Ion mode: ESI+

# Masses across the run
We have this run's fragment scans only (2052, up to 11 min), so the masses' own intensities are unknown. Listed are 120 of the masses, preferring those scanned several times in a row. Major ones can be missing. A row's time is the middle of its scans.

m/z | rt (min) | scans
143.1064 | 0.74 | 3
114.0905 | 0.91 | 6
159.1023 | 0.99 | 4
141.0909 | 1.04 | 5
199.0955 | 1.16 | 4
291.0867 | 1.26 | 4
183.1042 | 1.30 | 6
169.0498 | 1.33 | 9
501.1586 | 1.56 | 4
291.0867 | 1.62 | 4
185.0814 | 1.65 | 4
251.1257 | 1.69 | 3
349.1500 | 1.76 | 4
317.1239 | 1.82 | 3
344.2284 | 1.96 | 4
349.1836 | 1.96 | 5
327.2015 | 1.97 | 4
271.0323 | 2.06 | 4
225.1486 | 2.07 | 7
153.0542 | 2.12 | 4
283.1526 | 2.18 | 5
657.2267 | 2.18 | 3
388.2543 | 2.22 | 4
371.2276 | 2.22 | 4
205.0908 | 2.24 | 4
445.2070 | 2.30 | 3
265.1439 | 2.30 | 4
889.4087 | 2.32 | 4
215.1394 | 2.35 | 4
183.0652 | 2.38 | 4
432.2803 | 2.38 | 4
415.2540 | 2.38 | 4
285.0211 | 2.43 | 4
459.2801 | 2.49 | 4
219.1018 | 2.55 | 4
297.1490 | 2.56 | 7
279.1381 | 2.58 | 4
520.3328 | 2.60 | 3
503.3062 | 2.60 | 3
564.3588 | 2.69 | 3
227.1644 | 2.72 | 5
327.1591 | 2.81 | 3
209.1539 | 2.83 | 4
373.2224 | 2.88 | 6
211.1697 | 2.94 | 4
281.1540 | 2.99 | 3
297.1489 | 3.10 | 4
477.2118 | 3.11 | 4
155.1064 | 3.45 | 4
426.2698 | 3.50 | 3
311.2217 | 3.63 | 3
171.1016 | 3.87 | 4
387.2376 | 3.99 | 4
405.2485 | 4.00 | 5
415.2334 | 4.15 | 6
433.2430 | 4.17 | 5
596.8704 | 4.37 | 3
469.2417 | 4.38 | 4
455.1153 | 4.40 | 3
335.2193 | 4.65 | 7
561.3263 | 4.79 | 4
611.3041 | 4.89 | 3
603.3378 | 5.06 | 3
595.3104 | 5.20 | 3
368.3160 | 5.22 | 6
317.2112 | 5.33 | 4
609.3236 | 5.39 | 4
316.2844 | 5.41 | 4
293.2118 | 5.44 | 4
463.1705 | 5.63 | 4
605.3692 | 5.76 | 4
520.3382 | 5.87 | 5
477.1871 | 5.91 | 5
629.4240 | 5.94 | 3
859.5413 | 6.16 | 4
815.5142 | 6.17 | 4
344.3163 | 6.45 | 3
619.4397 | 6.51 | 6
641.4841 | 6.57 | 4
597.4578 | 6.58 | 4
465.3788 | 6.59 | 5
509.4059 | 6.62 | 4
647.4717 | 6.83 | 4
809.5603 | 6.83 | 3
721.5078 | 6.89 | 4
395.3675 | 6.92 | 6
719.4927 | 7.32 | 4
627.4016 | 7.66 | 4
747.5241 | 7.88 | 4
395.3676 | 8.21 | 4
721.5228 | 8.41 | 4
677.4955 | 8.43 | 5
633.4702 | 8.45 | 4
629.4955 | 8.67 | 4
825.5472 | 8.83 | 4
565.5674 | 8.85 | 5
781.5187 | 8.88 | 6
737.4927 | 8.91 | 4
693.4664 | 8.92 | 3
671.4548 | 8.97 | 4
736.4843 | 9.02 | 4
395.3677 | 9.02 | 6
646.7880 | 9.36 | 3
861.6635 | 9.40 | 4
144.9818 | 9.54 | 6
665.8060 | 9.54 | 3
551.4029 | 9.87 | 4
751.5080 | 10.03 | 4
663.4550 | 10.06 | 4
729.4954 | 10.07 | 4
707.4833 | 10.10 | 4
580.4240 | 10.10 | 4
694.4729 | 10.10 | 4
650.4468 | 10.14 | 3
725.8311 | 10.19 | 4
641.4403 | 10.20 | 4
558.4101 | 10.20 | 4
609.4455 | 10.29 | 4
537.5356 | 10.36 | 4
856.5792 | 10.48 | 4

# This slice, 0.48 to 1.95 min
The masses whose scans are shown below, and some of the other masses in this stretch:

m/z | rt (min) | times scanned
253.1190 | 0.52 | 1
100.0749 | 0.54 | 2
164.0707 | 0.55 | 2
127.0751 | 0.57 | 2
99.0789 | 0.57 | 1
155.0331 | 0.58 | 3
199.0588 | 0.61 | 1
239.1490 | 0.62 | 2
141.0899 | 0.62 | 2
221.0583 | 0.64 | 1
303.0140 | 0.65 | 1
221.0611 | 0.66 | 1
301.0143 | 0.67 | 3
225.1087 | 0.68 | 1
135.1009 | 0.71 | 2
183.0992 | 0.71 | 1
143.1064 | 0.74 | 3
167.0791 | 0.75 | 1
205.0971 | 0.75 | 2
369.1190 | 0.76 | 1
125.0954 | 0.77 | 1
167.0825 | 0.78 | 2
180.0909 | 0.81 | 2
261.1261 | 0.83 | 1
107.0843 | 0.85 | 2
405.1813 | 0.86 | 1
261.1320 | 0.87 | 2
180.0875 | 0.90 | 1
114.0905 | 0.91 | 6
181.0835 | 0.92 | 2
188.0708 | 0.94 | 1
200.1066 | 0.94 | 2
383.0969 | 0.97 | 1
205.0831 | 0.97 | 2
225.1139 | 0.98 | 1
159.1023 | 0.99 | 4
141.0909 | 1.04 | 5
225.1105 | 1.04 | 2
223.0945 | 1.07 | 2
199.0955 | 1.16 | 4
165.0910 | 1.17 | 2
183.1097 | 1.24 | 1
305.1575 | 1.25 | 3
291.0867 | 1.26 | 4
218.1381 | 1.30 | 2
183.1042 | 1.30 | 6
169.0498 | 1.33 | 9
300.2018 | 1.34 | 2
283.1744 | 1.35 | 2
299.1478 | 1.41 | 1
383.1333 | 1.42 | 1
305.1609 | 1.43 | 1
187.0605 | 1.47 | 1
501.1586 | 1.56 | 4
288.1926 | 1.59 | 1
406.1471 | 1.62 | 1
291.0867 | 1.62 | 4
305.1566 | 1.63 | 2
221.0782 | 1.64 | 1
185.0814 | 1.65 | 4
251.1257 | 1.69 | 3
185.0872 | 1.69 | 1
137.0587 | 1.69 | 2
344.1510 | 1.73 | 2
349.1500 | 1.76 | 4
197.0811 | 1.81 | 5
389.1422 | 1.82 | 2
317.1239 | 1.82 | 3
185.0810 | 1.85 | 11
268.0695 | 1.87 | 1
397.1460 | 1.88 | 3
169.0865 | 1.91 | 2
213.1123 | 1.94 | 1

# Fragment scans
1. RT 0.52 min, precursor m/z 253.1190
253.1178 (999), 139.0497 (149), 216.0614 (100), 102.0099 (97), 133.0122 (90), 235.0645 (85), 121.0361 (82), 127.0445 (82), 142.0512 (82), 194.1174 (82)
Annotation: Ion formula probably C12H17N2O4+. This scan alone may not settle the call.

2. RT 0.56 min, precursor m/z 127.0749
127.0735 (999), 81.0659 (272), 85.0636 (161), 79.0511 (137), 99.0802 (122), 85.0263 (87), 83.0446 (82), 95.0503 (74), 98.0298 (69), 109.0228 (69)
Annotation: Losses from the precursor: CO to 99.0802, C2H2O to 85.0636. By mass alone: 99.0802 C6H11O+.

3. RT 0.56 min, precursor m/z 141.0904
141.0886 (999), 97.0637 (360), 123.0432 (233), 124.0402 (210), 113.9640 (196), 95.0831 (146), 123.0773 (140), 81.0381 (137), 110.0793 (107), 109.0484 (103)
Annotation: Unassigned.

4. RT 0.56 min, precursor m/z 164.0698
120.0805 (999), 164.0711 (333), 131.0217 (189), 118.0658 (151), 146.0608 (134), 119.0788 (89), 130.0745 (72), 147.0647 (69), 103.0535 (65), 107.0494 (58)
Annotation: Likely formula C9H9NO2 ([M+H]+, ion C9H10NO2+).
Assigned peaks: 164.0711 C9H10NO2+ precursor | 146.0608 C9H8NO+ | 120.0805 C8H10N+ | 118.0658 C8H8N+ | 107.0494 C7H7O+ | 103.0535 C8H7+

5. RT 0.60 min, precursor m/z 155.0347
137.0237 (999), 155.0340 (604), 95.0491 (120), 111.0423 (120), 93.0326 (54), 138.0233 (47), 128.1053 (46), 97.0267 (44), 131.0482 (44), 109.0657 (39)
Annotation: Likely formula C7H6O4 ([M+H]+, ion C7H7O4+). This scan alone may not settle the call.
Assigned peaks: 155.0340 C7H7O4+ precursor | 137.0237 C7H5O3+ | 93.0326 C6H5O+

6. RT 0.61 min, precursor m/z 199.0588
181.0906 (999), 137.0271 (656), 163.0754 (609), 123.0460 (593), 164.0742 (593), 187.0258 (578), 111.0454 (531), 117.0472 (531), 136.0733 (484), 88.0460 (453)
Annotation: Unknown.

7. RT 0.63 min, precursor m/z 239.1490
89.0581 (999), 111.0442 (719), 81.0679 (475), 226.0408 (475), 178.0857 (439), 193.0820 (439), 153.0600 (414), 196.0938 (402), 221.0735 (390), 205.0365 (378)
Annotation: The ion is C10H23O6+. This scan alone may not settle the call.

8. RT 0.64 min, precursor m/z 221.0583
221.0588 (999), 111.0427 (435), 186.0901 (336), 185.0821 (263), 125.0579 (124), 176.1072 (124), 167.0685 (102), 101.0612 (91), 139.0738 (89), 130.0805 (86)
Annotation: Ion formula probably C10H10ClN4+. This scan alone may not settle the call.

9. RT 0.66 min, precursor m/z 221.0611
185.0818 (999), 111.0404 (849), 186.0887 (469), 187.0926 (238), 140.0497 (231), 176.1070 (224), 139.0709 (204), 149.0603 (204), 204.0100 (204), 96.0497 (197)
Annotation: Not annotated.

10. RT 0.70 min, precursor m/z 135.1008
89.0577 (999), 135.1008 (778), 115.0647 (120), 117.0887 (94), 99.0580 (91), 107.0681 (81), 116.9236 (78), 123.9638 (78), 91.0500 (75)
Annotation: The ion is C6H15O3+. This scan alone may not settle the call. Some main peaks are unassigned, so the spectrum may be mixed.

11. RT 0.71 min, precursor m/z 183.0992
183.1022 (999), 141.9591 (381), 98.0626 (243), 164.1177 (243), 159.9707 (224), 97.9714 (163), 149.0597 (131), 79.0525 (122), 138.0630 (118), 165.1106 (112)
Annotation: Reads as inorganic or metal-containing ion. This scan alone may not settle the call.

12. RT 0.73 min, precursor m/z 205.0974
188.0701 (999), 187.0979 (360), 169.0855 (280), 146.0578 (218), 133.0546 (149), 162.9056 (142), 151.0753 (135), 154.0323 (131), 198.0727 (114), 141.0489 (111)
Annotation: Likely formula C11H12N2O2 ([M+H]+, ion C11H13N2O2+).

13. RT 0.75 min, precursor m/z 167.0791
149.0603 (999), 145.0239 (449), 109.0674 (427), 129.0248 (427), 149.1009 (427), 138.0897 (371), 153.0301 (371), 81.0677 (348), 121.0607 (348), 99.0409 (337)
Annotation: Unassigned.

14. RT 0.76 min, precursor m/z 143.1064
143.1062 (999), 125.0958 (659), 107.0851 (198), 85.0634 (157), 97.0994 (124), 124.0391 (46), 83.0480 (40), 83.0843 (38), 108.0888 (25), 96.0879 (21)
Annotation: Likely formula C8H14O2 ([M+H]+, ion C8H15O2+). This scan alone may not settle the call.
Possible structures for C8H14O2 [M+H]+ (probability): gamma-Octanolactone, CCCCC1CCC(=O)O1, p=9% | 3,6-Octanedione, CCC(=O)CCC(=O)CC, p=4% | 6-methylheptane-2,5-dione, CC(=O)CCC(=O)C(C)C, p=3% | 3-methylheptane-2,6-dione, CC(=O)CCC(C)C(C)=O, p=3% | 2,5-Octanedione, CCCC(=O)CCC(C)=O, p=3% | none of these, p=78%
Assigned peaks: 143.1062 C8H15O2+ precursor | 125.0958 C8H13O+ | 107.0851 C8H11+

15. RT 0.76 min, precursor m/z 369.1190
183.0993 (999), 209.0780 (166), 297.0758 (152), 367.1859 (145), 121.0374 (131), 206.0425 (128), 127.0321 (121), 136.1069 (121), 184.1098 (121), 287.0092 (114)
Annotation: No annotation.

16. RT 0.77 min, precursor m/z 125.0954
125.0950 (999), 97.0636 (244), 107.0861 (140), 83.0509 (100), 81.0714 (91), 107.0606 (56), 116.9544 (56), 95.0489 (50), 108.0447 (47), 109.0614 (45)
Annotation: The ion is C8H13O+. This scan alone may not settle the call.

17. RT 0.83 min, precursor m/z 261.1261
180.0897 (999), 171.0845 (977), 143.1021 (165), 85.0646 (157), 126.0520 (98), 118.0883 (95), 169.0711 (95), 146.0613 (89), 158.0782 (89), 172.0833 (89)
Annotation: By mass alone: 85.0646 C5H9O+. Formula candidates: C11H21N2O3S+, score 0.15.

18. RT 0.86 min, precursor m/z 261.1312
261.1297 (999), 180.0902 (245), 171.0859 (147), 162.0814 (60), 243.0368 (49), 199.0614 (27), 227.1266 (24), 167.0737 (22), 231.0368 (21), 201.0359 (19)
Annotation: The ion is C10H22NaO6+. Another ion of the same compound would help confirm this.

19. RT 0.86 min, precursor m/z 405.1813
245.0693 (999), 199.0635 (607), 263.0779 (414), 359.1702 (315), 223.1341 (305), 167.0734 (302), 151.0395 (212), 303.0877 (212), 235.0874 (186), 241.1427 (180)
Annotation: Ion formula probably C24H25N2O4+. This scan alone may not settle the call.
Assigned peaks: 303.0877 C19H13NO3+• | 245.0693 C13H11NO4+• | 235.0874 C15H11N2O+ | 199.0635 C12H9NO2+• | 167.0734 C12H9N+• | 151.0395 C8H7O3+

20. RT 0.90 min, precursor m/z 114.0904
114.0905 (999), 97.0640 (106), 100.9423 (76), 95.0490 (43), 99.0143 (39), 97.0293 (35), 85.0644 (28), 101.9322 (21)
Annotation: Losses from the precursor: NH3 to 97.0640.

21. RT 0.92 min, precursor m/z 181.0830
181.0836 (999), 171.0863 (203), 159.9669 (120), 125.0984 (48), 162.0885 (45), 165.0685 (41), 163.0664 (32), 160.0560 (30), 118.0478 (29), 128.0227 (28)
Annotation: Ion formula probably C8H14NaO3+. This scan alone may not settle the call.

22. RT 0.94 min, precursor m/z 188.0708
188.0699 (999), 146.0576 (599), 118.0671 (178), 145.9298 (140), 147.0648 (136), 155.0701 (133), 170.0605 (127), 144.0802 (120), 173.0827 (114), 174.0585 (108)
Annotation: The ion is C11H10NO2+. Some main peaks are unassigned, so the spectrum may be mixed.

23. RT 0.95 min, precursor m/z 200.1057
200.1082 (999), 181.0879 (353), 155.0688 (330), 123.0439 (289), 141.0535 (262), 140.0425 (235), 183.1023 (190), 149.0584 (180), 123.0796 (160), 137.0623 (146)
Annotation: No annotation.

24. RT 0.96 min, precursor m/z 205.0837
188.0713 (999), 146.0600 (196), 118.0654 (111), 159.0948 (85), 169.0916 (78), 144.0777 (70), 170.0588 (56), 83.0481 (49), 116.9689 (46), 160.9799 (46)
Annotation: Ion formula probably C10H14NaO3+. This scan alone may not settle the call. Some main peaks are unassigned, so the spectrum may be mixed.

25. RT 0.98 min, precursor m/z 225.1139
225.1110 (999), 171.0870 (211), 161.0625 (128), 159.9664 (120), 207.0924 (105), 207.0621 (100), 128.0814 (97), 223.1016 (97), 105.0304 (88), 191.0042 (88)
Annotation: No annotation.

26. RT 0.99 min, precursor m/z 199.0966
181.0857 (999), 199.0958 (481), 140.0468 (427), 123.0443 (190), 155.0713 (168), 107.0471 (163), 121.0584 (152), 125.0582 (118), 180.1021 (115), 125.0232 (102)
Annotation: Likely formula C10H14O4 ([M+H]+, ion C10H15O4+).
Assigned peaks: 199.0958 C10H15O4+ precursor | 181.0857 C10H13O3+ | 140.0468 C7H8O3+• | 125.0232 C6H5O3+ | 123.0443 C7H7O2+

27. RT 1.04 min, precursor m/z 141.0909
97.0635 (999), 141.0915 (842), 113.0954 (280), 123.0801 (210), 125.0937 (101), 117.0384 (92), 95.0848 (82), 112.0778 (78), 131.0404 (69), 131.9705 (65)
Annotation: The ion is C8H13O2+. This scan alone may not settle the call.

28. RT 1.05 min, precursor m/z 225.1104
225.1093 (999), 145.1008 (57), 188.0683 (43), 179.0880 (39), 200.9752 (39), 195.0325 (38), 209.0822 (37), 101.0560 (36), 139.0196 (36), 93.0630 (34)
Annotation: Ion formula probably C10H18NaO4+. This scan alone may not settle the call.

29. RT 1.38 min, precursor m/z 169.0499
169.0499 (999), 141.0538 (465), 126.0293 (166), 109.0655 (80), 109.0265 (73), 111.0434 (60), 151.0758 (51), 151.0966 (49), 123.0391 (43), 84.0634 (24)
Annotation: Likely formula C8H8O4 ([M+H]+, ion C8H9O4+).
Possible structures for C8H8O4 [M+H]+ (probability): 2,6-Dimethoxyquinone, COC1=CC(=O)C=C(OC)C1=O, p=17% | none of these, p=83%
Assigned peaks: 169.0499 C8H9O4+ precursor | 141.0538 C7H9O3+ | 111.0434 C6H7O2+

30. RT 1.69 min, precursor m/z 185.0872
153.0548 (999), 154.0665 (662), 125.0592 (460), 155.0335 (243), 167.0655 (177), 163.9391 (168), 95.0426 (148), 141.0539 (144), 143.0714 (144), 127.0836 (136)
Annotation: No annotation.

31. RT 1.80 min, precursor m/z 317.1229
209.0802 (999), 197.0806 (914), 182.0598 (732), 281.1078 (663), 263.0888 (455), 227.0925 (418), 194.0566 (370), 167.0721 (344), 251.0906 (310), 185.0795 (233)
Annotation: The ion is C14H21O8+.

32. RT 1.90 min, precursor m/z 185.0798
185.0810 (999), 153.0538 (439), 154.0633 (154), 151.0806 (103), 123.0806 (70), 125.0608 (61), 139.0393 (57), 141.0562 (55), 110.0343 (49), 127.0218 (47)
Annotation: [M+H]+ of C9H12O4; best candidate, uncertain: 3,4,5-Trimethoxyphenol, COc1cc(O)cc(OC)c1OC. This scan alone may not settle the call.
Possible structures for C9H12O4 [M+H]+ (probability): 3,4,5-Trimethoxyphenol, COc1cc(O)cc(OC)c1OC, p=50% | 2,3,5-trimethoxyphenol, COc1cc(O)c(OC)c(OC)c1, p=7% | 2,4,5-trimethoxyphenol, COc1cc(OC)c(OC)cc1O, p=6% | none of these, p=37%
Assigned peaks: 185.0810 C9H13O4+ precursor | 154.0633 C8H10O3+• | 153.0538 C8H9O3+ | 139.0393 C7H7O3+ | 123.0806 C8H11O+

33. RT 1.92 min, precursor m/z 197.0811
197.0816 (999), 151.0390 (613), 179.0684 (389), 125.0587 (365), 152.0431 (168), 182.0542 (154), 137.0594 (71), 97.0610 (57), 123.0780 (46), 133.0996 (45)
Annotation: Likely formula C10H12O4 ([M+H]+, ion C10H13O4+).
Possible structures for C10H12O4 [M+H]+ (probability): Xanthoxylin, COc1cc(O)c(C(C)=O)c(OC)c1, p=7% | beta-Hydroxypropiovanillone, COc1cc(C(=O)CCO)ccc1O, p=4% | 6-(3-hydroxypropyl)-1,3-benzodioxol-4-ol, OCCCc1cc(O)c2c(c1)OCO2, p=3% | none of these, p=86%
Assigned peaks: 197.0816 C10H13O4+ precursor | 151.0390 C8H7O3+ | 137.0594 C8H9O2+ | 125.0587 C7H9O2+

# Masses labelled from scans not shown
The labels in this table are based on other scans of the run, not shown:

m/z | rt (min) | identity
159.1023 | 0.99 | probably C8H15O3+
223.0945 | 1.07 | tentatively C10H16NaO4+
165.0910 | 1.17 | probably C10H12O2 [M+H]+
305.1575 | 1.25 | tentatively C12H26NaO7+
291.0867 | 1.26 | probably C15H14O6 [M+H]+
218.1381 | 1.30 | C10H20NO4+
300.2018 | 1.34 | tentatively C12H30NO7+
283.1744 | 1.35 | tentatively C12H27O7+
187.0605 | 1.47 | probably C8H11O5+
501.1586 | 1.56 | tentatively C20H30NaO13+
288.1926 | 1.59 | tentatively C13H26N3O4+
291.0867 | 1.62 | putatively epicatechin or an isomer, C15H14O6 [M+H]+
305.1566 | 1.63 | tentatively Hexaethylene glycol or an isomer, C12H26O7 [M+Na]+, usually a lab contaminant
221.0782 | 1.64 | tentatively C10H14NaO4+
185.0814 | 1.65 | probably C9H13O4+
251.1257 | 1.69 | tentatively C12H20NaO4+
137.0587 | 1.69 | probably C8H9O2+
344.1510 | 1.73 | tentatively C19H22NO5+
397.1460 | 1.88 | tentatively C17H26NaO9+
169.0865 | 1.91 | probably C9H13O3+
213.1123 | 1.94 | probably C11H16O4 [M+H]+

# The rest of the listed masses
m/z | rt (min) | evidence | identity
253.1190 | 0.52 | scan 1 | tentatively C12H17N2O4+
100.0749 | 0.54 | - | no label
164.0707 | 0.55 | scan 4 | probably C9H9NO2 [M+H]+
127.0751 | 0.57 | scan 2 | no label
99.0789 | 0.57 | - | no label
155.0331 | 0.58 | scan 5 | probably C7H6O4 [M+H]+
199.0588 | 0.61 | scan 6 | no label
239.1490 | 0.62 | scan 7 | probably C10H23O6+
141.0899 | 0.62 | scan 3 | no label
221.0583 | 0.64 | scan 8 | tentatively C10H10ClN4+
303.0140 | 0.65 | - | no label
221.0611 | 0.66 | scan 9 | no label
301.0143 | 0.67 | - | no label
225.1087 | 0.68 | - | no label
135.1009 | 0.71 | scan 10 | probably C6H15O3+ (the spectrum may be mixed)
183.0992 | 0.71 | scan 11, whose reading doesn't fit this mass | no label
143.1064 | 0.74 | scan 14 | probably C8H14O2 [M+H]+
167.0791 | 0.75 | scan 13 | no label
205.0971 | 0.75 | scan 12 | probably C11H12N2O2 [M+H]+
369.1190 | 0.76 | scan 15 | no label
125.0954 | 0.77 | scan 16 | probably C8H13O+
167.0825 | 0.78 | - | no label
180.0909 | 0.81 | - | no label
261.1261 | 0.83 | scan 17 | no label
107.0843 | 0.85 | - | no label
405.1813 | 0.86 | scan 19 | tentatively C24H25N2O4+
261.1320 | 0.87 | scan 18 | probably C10H22NaO6+
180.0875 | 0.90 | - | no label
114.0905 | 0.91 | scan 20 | no label
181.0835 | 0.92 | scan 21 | tentatively C8H14NaO3+
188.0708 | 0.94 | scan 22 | probably C11H10NO2+ (the spectrum may be mixed)
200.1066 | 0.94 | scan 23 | no label
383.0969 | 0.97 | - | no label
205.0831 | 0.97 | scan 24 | tentatively C10H14NaO3+ (the spectrum may be mixed)
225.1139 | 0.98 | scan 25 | no label
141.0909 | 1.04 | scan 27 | probably C8H13O2+
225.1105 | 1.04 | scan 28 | tentatively C10H18NaO4+
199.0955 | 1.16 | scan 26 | probably C10H14O4 [M+H]+
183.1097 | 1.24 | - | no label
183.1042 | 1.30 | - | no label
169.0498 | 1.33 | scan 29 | probably C8H8O4 [M+H]+
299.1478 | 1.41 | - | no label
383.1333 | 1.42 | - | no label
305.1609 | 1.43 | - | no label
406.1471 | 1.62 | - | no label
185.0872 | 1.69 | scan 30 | no label
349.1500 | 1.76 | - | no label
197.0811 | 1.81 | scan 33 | probably C10H12O4 [M+H]+
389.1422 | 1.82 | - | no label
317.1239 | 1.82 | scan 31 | probably C14H21O8+
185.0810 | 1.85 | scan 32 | tentatively 3,4,5-Trimethoxyphenol, C9H12O4 [M+H]+
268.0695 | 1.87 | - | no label